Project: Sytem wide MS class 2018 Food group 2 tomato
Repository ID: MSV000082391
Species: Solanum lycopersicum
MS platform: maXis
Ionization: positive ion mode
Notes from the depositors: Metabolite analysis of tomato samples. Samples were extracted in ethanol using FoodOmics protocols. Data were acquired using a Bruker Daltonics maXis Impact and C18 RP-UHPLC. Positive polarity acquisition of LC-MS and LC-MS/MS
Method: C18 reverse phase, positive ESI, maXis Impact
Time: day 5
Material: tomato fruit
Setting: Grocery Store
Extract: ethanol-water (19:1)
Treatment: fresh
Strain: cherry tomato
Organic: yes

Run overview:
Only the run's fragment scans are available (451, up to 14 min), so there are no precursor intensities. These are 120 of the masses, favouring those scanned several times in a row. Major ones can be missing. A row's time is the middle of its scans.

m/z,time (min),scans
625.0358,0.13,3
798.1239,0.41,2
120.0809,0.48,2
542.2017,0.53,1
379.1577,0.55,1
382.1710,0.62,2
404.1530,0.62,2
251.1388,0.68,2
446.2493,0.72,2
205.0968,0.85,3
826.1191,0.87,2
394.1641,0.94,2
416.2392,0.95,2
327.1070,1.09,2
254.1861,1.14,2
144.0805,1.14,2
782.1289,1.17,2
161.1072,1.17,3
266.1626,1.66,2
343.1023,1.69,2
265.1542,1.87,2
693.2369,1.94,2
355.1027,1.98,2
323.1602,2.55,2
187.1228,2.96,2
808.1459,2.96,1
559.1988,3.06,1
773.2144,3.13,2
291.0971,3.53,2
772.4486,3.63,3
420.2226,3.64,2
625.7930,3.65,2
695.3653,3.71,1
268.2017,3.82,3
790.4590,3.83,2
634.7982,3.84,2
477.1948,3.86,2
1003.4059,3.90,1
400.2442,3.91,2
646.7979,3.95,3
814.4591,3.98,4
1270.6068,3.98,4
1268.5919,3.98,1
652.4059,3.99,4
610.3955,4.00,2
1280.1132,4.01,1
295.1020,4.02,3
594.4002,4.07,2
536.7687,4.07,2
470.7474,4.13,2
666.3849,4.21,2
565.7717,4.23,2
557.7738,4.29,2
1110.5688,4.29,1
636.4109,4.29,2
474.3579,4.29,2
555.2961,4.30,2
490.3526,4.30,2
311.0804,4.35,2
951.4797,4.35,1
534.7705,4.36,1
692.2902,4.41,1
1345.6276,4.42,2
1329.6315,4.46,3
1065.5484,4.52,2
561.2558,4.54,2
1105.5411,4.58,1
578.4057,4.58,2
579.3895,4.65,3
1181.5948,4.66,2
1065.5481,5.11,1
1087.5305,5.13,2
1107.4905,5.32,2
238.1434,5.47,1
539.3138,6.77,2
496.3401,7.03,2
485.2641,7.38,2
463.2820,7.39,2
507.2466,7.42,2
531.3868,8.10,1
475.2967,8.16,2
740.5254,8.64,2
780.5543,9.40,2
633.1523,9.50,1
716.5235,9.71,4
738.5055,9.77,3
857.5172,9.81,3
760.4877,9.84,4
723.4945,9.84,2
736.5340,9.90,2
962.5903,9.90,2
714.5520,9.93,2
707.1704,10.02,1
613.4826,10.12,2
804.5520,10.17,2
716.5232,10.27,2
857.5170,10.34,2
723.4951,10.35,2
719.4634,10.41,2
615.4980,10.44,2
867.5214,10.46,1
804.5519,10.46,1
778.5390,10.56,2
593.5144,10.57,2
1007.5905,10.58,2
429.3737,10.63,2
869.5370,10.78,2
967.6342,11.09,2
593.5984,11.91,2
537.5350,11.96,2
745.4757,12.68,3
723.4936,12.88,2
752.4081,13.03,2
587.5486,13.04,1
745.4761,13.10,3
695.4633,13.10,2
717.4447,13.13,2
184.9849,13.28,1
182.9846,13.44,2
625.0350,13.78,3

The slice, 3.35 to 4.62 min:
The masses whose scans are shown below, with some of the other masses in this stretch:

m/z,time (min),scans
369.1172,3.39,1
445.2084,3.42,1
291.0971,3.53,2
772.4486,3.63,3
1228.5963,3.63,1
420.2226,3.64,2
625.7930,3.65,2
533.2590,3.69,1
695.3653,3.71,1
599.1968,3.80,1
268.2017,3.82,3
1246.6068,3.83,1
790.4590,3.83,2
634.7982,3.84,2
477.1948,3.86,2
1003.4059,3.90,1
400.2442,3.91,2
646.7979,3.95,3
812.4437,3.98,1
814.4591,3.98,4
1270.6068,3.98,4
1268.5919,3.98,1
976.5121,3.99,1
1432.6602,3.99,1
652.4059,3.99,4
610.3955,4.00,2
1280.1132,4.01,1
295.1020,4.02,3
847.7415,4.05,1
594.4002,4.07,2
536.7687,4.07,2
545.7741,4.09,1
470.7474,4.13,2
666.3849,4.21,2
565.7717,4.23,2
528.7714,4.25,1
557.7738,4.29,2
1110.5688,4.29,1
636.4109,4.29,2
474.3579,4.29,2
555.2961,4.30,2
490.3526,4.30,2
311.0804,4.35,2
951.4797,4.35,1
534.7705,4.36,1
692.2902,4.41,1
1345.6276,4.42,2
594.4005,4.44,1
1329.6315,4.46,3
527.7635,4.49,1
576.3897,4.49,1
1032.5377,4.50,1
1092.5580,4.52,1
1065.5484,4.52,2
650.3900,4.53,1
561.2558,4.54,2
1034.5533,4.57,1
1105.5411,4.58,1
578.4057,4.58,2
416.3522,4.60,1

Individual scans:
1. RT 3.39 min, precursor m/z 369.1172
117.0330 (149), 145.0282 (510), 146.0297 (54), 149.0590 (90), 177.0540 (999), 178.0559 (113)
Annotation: Tentatively 3-O-Feruloylquinic acid, COc1cc(C=CC(=O)OC2CC(O)(C(=O)O)CC(O)C2O)ccc1O (C17H20O9, [M+H]+). (p = 0.68).
Chance of each structure for C17H20O9 [M+H]+:
3-O-Feruloylquinic acid, COc1cc(C=CC(=O)OC2CC(O)(C(=O)O)CC(O)C2O)ccc1O (68%)
COc1ccc(C=CC(=O)OC2CC(O)(C(=O)O)CC(O)C2O)cc1O (8%)
4-Feruloylquinic acid, COc1cc(C=CC(=O)OC2C(O)CC(O)(C(=O)O)CC2O)ccc1O (4%)
something else (20%)
Assigned peaks:
117.0330 C8H5O+
145.0282 C9H5O2+
149.0590 C9H9O2+
177.0540 C10H9O3+

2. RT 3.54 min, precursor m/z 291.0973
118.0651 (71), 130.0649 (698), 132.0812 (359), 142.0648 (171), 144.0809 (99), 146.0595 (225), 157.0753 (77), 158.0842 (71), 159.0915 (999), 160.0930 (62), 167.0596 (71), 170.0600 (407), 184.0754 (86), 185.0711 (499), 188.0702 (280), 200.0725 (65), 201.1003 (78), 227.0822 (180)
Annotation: Tentatively Malonyltryptophan, O=C(O)CC(=O)NC(Cc1c[nH]c2ccccc12)C(=O)O (C14H14N2O5, [M+H]+). (p = 0.66).
Chance of each structure for C14H14N2O5 [M+H]+:
Malonyltryptophan, O=C(O)CC(=O)NC(Cc1c[nH]c2ccccc12)C(=O)O (66%)
something else (34%)
Assigned peaks:
118.0651 C8H8N+
130.0649 C9H8N+
132.0812 C9H10N+
142.0648 C10H8N+
144.0809 C10H10N+
146.0595 C9H8NO+
157.0753 C10H9N2+
159.0915 C10H11N2+
167.0596 C11H7N2+
170.0600 C11H8NO+
184.0754 C12H10NO+
185.0711 C11H9N2O+
188.0702 C11H10NO2+
227.0822 C13H11N2O2+ (CH2O2 + H2O lost)

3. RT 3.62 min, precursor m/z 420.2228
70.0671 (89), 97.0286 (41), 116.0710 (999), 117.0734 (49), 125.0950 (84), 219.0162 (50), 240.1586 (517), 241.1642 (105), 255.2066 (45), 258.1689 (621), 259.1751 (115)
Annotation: Likely formula C19H33NO9 ([M+H]+, ion C19H34NO9+). (p = 0.89). Likely class: Fatty Acyls.
Assigned peaks:
97.0286 C5H5O2+
116.0710 C5H10NO2+
125.0950 C8H13O+
240.1586 C13H22NO3+
258.1689 C13H24NO4+

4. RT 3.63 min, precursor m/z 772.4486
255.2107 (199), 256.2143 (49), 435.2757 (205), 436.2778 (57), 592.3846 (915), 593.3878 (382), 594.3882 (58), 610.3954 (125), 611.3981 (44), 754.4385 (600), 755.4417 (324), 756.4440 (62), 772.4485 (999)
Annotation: Likely formula C39H65NO14 ([M+H]+, ion C39H66NO14+). (p = 0.84).
Assigned peaks:
255.2107 C19H27+
435.2757 C25H39O6+
592.3846 C33H54NO8+
610.3954 C33H56NO9+
754.4385 C39H64NO13+ (H2O lost)
755.4417 C39H65NO13+•
772.4485 C39H66NO14+ (precursor)

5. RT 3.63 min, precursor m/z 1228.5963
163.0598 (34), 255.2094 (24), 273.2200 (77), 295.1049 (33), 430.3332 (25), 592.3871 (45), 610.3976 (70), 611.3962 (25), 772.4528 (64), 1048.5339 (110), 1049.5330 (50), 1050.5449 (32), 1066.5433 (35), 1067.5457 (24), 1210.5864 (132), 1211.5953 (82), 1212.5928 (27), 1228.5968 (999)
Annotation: Likely formula C56H93NO28 ([M+H]+, ion C56H94NO28+). (p = 0.86).
Chance of each structure for C56H93NO28 [M+H]+:
CC1C2NCC(COC3OC(CO)C(O)C(O)C3O)CC2(O)OC2CC3C4CCC5CC(OC6OC(CO)C(OC7OC(CO)C(O)C(OC8OCC(O)C(O)C8O)C7OC7OC(CO)C(O)C(O)C7O)C(O)C6O)CCC5(C)C4CCC3(C)C21 (7%)
CC1C2C(CC3C4CCC5CC(OC6OC(CO)C(OC7OC(CO)C(O)C(OC8OCC(O)C(O)C8O)C7OC7OC(CO)C(O)C(O)C7O)C(O)C6O)CCC5(C)C4CCC32C)OC12NCC(COC1OC(CO)C(O)C(O)C1O)CC2O (in silico) (3%)
something else (90%)
Assigned peaks:
163.0598 C6H11O5+
255.2094 C19H27+
273.2200 C19H29O+
295.1049 C14H17NO6+•
430.3332 C27H44NO3+
1048.5339 C50H82NO22+
1050.5449 C50H84NO22+
1066.5433 C50H84NO23+
1210.5864 C56H92NO27+ (H2O lost)
1211.5953 C56H93NO27+•
1228.5968 C56H94NO28+ (precursor)

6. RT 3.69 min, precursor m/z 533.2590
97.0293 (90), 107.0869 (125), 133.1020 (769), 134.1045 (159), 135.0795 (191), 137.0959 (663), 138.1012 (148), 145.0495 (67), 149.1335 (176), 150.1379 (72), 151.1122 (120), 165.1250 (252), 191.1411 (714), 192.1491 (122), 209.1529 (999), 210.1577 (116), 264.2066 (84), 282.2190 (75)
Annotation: Ion formula C25H41O12+; adduct and structure open. (p = 0.97). Likely class: Fatty Acyls. A better scan would help confirm this.
Assigned peaks:
97.0293 C5H5O2+
133.1020 C10H13+
135.0795 C9H11O+
137.0959 C9H13O+
145.0495 C6H9O4+
151.1122 C10H15O+
209.1529 C13H21O2+

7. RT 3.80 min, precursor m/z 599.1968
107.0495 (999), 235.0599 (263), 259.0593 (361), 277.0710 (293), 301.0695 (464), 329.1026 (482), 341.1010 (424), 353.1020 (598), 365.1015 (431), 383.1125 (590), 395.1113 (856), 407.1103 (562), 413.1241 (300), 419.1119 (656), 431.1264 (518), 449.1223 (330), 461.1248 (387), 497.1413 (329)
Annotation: Likely Phloretin + C-Hex, C-Hex, O=C(CCc1ccc(O)cc1)c1c(O)c(C2OC(CO)C(O)C(O)C2O)c(O)c(C2OC(CO)C(O)C(O)C2O)c1O (C27H34O15, [M+H]+).

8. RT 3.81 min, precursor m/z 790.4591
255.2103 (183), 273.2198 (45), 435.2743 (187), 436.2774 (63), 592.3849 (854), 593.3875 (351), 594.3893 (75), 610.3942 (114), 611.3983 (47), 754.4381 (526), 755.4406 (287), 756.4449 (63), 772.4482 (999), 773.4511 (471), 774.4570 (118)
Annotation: Precursor loses H2O to 772.4482, 2 H2O to 754.4381, C6H12O6 to 610.3942. Formula: undetermined. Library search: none.

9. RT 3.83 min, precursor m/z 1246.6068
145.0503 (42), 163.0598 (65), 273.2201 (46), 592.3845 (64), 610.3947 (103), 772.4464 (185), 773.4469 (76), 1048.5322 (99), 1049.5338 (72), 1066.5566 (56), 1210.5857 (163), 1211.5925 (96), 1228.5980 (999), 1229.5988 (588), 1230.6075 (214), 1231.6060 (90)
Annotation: Ion formula probably C56H96NO29+. This ion alone may not settle the call. (p = 0.87).
Assigned peaks:
145.0503 C6H9O4+
163.0598 C6H11O5+
273.2201 C19H29O+
772.4464 C39H66NO14+
1066.5566 C54H84NO20+
1210.5857 C56H92NO27+ (2 H2O lost)
1228.5980 C56H94NO28+ (H2O lost)
1229.5988 C56H95NO28+•

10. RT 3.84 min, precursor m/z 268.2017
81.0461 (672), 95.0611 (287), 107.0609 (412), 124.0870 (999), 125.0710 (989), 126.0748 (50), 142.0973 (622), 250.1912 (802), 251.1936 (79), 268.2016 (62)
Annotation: Tentatively CCCCCCCC(=O)NC(CO)Cc1cnc[nH]1 (C14H25N3O2, [M+H]+). (p = 0.64).
Chance of each structure for C14H25N3O2 [M+H]+:
CCCCCCCC(=O)NC(CO)Cc1cnc[nH]1 (64%)
something else (36%)
Assigned peaks:
95.0611 C5H7N2+
107.0609 C6H7N2+
124.0870 C6H10N3+
125.0710 C6H9N2O+
142.0973 C6H12N3O+
250.1912 C14H24N3O+ (H2O lost)
268.2016 C14H26N3O2+ (precursor)

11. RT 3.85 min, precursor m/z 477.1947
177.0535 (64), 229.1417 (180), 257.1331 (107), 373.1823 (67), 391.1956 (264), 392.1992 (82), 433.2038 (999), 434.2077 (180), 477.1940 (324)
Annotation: Ion formula probably C24H30NO9+. What was isolated is the M+1 isotope of that ion.

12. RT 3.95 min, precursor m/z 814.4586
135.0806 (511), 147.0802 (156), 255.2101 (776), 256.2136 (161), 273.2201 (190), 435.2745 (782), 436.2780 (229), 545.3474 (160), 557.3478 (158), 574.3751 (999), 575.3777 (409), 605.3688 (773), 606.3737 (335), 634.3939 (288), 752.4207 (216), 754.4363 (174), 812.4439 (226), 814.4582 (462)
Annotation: Precursor loses C2H4O2 to 754.4363, C6H12O6 to 634.3939. Low-mass fragments fit 135.0806 C9H11O+. Formula: undetermined. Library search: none.

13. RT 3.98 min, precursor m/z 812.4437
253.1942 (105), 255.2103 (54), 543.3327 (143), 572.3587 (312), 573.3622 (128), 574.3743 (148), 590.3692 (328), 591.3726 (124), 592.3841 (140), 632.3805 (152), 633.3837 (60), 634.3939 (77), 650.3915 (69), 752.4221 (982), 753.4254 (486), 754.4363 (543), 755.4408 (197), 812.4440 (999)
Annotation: Precursor loses C2H4O2 to 752.4221, C6H12O6 to 632.3805. Formula: undetermined. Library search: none.

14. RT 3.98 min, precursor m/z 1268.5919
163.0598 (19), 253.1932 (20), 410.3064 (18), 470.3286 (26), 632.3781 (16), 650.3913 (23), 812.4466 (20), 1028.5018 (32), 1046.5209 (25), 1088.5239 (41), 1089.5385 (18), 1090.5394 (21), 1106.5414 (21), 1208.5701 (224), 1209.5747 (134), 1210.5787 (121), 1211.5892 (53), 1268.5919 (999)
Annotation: Likely formula C58H93NO29 ([M+H]+, ion C58H94NO29+). (p = 0.86).
Assigned peaks:
163.0598 C6H11O5+
410.3064 C27H40NO2+
470.3286 C29H44NO4+
1028.5018 C50H78NO21+
1088.5239 C52H82NO23+
1090.5394 C52H84NO23+
1208.5701 C56H90NO27+ (C2H4O2 lost)
1209.5747 C56H91NO27+•
1210.5787 C56H92NO27+ (C2H2O2 lost)
1211.5892 C56H93NO27+•
1268.5919 C58H94NO29+ (precursor)

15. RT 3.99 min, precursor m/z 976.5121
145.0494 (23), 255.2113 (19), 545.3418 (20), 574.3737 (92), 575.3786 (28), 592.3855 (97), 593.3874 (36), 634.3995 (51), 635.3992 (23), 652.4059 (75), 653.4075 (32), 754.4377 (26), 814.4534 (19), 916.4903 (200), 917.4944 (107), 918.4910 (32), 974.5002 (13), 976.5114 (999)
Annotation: Precursor loses C2H4O2 to 916.4903, C12H20O10 to 652.4059. Formula: undetermined. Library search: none.

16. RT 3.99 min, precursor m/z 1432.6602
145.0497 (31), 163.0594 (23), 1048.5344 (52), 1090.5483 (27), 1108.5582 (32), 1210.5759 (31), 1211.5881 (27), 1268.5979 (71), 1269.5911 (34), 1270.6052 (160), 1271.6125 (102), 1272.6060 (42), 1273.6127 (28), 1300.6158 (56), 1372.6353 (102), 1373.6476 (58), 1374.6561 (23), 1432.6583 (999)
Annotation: Precursor loses C2H4O2 to 1372.6353, C5H8O4 to 1300.6158, C6H10O5 to 1270.6052, C12H20O10 to 1108.5582. Formula: undetermined. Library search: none.

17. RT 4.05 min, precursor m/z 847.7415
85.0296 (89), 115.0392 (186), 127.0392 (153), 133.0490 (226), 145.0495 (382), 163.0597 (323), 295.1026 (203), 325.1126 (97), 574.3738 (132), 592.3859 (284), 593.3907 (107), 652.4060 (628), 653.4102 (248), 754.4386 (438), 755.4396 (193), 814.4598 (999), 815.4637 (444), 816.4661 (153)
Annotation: Low-mass fragments fit 127.0392 C6H7O3+, 115.0392 C5H7O3+. Formula: undetermined. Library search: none.

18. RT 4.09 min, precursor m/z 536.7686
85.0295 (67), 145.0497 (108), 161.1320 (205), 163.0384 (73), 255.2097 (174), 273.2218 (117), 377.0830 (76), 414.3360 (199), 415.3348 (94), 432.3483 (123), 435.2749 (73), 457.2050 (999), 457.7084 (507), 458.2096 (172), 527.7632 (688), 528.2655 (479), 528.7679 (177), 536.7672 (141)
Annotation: Low-mass fragments fit 161.1320 C12H17+. Formula: undetermined. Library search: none.

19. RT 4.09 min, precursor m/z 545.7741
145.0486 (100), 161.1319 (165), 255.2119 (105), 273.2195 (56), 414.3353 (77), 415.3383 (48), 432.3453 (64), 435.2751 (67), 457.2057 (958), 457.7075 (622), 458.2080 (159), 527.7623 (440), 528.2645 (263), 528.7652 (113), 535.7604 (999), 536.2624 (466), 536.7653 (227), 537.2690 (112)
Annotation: Precursor loses H2O to 527.7623. Low-mass fragments fit 161.1319 C12H17+. Formula: undetermined. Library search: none.

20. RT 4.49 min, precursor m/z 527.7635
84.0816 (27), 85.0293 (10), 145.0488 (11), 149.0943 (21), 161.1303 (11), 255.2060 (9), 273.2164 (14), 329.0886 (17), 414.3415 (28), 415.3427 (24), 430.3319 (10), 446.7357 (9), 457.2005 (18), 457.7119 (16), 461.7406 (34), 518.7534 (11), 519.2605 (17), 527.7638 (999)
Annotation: Low-mass fragments fit 84.0816 C5H10N+. Often a marker: 84.0816 (lysine or pipecolate immonium); isomers are possible. Formula: undetermined. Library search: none.

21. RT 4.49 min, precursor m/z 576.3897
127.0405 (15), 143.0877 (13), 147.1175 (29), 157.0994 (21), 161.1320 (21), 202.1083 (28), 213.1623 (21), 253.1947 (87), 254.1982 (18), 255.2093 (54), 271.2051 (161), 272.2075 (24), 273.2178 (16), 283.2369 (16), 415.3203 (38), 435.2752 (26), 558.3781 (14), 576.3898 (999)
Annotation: Likely formula C33H53NO7 ([M+H]+, ion C33H54NO7+). (p = 0.89).
Chance of each structure for C33H53NO7 [M+H]+:
3beta-{O-glucopyranosyloxy}-22alphaN-spirosol-5-ene, CC1CCC2(NC1)OC1CC3C4CC=C5CC(OC6OC(CO)C(O)C(O)C6O)CCC5(C)C4CCC3(C)C1C2C (12%)
CC1CCC2(OC1)OC1CC3C4CC=C5CC(OC6OC(CO)C(O)C(O)C6N)CCC5(C)C4CCC3(C)C1C2C (6%)
something else (82%)
Assigned peaks:
147.1175 C11H15+
161.1320 C12H17+
202.1083 C9H16NO4+
213.1623 C16H21+
253.1947 C19H25+
255.2093 C19H27+
271.2051 C19H27O+
415.3203 C27H43O3+
435.2752 C25H39O6+
558.3781 C33H52NO6+ (H2O lost)
576.3898 C33H54NO7+ (precursor)

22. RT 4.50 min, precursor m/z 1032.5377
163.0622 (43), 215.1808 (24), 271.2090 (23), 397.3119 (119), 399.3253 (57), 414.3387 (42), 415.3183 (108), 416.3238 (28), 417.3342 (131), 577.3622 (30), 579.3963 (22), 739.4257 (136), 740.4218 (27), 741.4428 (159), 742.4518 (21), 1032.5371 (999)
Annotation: Tentatively Dehydrotomatine, CC1CCC2(NC1)OC1CC3C4CC=C5CC(OC6OC(CO)C(OC7OC(CO)C(O)C(OC8OCC(O)C(O)C8O)C7OC7OC(CO)C(O)C(O)C7O)C(O)C6O)CCC5(C)C4CCC3(C)C1C2C or a related isomer (C50H81NO21, [M+H]+). (p = 0.58).
Assigned peaks:
163.0622 C9H9NO2+•
397.3119 C27H41O2+
399.3253 C27H43O2+
414.3387 C27H44NO2+
415.3183 C27H43O3+
417.3342 C27H45O3+
577.3622 C32H51NO8+•
739.4257 C39H63O13+
740.4218 C38H62NO13+
741.4428 C39H65O13+
742.4518 C42H64NO10+
1032.5371 C50H82NO21+ (precursor)

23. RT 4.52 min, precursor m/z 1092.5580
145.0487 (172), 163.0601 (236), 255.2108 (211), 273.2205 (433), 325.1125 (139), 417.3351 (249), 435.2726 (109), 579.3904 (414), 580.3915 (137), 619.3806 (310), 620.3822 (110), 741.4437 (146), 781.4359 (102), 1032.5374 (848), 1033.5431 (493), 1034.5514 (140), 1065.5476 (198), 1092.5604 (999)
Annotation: Ion formula probably C52H86NO23+. (p = 0.89).
Assigned peaks:
145.0487 C6H9O4+
163.0601 C6H11O5+
255.2108 C19H27+
273.2205 C19H29O+
325.1125 C12H21O10+
417.3351 C27H45O3+
435.2726 C25H39O6+
619.3806 C35H55O9+
741.4437 C39H65O13+
781.4359 C41H65O14+
1032.5374 C50H82NO21+ (C2H4O2 lost)
1033.5431 C50H83NO21+•
1034.5514 C50H84NO21+ (C2H2O2 lost)
1065.5476 C51H85O23+ (HCN lost)
1092.5604 C52H86NO23+ (precursor)

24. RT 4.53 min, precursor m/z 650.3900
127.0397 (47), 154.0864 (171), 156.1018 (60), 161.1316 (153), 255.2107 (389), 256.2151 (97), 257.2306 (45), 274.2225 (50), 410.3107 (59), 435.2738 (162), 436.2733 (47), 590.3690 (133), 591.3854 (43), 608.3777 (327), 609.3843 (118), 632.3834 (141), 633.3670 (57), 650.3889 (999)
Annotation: Ion formula probably C35H56NO10+. (p = 0.74).
Assigned peaks:
127.0397 C6H7O3+
154.0864 C8H12NO2+
156.1018 C8H14NO2+
161.1316 C12H17+
255.2107 C19H27+
410.3107 C20H44NO7+
435.2738 C25H39O6+
590.3690 C33H52NO8+ (C2H4O2 lost)
591.3854 C34H55O8+ (CHNO2 lost)
608.3777 C33H54NO9+ (C2H2O lost)
609.3843 C33H55NO9+•
650.3889 C35H56NO10+ (precursor)

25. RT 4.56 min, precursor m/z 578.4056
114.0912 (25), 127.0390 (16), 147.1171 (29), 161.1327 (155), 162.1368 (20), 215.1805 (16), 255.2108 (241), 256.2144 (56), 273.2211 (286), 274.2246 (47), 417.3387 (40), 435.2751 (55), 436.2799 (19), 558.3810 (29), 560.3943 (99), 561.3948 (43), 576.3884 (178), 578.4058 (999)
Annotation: Likely formula C33H55NO7 ([M+H]+, ion C33H56NO7+). (p = 0.83).
Chance of each structure for C33H55NO7 [M+H]+:
CC1CCC2(NC1)OC1CC3C4CCC5CC(OC6OC(CO)C(O)C(O)C6O)CCC5(C)C4CCC3(C)C1C2C (47%)
something else (53%)
Assigned peaks:
114.0912 C6H12NO+
127.0390 C6H7O3+
147.1171 C11H15+
161.1327 C12H17+
215.1805 C16H23+
255.2108 C19H27+
273.2211 C19H29O+
417.3387 C30H43N+•
435.2751 C25H39O6+
560.3943 C33H54NO6+ (H2O lost)
578.4058 C33H56NO7+ (precursor)

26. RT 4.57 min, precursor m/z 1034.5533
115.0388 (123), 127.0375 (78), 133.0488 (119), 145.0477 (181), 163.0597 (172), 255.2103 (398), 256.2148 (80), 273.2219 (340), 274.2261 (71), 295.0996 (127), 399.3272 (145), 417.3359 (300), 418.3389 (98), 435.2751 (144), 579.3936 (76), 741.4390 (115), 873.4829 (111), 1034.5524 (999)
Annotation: Likely formula C50H83NO21 ([M+H]+, ion C50H84NO21+). (p = 0.87).
Chance of each structure for C50H83NO21 [M+H]+:
CC1CCC2(NC1)OC1CC3C4CCC5CC(OC6OC(CO)C(OC7OC(CO)C(OC8OCC(O)C(O)C8O)C(O)C7OC7OC(CO)C(O)C(O)C7O)C(O)C6O)CCC5(C)C4CCC3(C)C1C2C (18%)
Tomatine, CC1CCC2(NC1)OC1CC3C4CCC5CC(OC6OC(CO)C(OC7OC(CO)C(O)C(OC8OCC(O)C(O)C8O)C7OC7OC(CO)C(O)C(O)C7O)C(O)C6O)CCC5(C)C4CCC3(C)C1C2C (14%)
something else (68%)
Assigned peaks:
115.0388 C5H7O3+
133.0488 C5H9O4+
163.0597 C6H11O5+
255.2103 C19H27+
273.2219 C19H29O+
295.0996 C21H13NO+•
399.3272 C27H43O2+
417.3359 C27H45O3+
435.2751 C25H39O6+
579.3936 C36H53NO5+•
741.4390 C39H65O13+
873.4829 C44H73O17+
1034.5524 C50H84NO21+ (precursor)

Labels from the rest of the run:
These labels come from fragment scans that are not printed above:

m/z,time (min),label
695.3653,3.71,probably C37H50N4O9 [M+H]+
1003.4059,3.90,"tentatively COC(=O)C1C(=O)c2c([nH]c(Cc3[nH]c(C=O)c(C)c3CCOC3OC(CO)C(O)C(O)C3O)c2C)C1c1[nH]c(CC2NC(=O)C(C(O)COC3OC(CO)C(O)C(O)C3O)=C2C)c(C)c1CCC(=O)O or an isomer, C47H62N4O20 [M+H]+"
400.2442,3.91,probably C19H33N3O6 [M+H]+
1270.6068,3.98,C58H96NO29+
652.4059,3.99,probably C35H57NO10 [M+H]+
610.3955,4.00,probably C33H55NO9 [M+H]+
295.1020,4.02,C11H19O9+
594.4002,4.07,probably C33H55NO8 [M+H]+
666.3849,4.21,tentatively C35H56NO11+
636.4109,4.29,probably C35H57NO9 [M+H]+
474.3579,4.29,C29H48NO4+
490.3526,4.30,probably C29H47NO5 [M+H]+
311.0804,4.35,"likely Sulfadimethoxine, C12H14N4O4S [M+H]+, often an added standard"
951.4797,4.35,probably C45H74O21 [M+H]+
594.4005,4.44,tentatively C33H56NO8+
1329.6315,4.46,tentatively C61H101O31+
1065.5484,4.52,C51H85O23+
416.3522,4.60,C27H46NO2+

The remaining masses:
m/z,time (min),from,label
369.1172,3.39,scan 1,"tentatively 3-O-Feruloylquinic acid, C17H20O9 [M+H]+"
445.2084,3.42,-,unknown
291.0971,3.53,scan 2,"tentatively Malonyltryptophan, C14H14N2O5 [M+H]+"
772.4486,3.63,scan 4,probably C39H65NO14 [M+H]+
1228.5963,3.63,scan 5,probably C56H93NO28 [M+H]+
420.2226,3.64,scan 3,probably C19H33NO9 [M+H]+
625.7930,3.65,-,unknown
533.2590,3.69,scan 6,probably C25H41O12+
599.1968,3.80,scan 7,"likely Phloretin + C-Hex, C-Hex, C27H34O15 [M+H]+"
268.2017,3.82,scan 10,"tentatively CCCCCCCC(=O)NC(CO)Cc1cnc[nH]1, C14H25N3O2 [M+H]+"
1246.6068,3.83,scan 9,tentatively C56H96NO29+
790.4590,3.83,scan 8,unknown
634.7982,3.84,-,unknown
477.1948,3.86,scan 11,perhaps an isotope peak of C24H30NO9+
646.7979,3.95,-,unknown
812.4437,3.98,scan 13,unknown
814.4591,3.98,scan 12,unknown
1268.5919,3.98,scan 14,probably C58H93NO29 [M+H]+
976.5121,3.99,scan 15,unknown
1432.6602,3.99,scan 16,unknown
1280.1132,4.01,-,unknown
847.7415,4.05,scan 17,unknown
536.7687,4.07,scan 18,unknown
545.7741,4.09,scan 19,unknown
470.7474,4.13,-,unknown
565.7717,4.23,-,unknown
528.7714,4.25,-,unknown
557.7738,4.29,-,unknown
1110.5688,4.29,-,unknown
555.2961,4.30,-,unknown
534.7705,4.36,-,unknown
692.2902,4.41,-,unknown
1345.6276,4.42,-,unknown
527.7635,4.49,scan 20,unknown
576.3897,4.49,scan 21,probably C33H53NO7 [M+H]+
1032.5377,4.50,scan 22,"tentatively Dehydrotomatine or an isomer, C50H81NO21 [M+H]+"
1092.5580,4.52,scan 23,tentatively C52H86NO23+
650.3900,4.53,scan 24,tentatively C35H56NO10+
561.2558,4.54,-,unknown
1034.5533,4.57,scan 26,probably C50H83NO21 [M+H]+
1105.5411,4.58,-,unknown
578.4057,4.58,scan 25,probably C33H55NO7 [M+H]+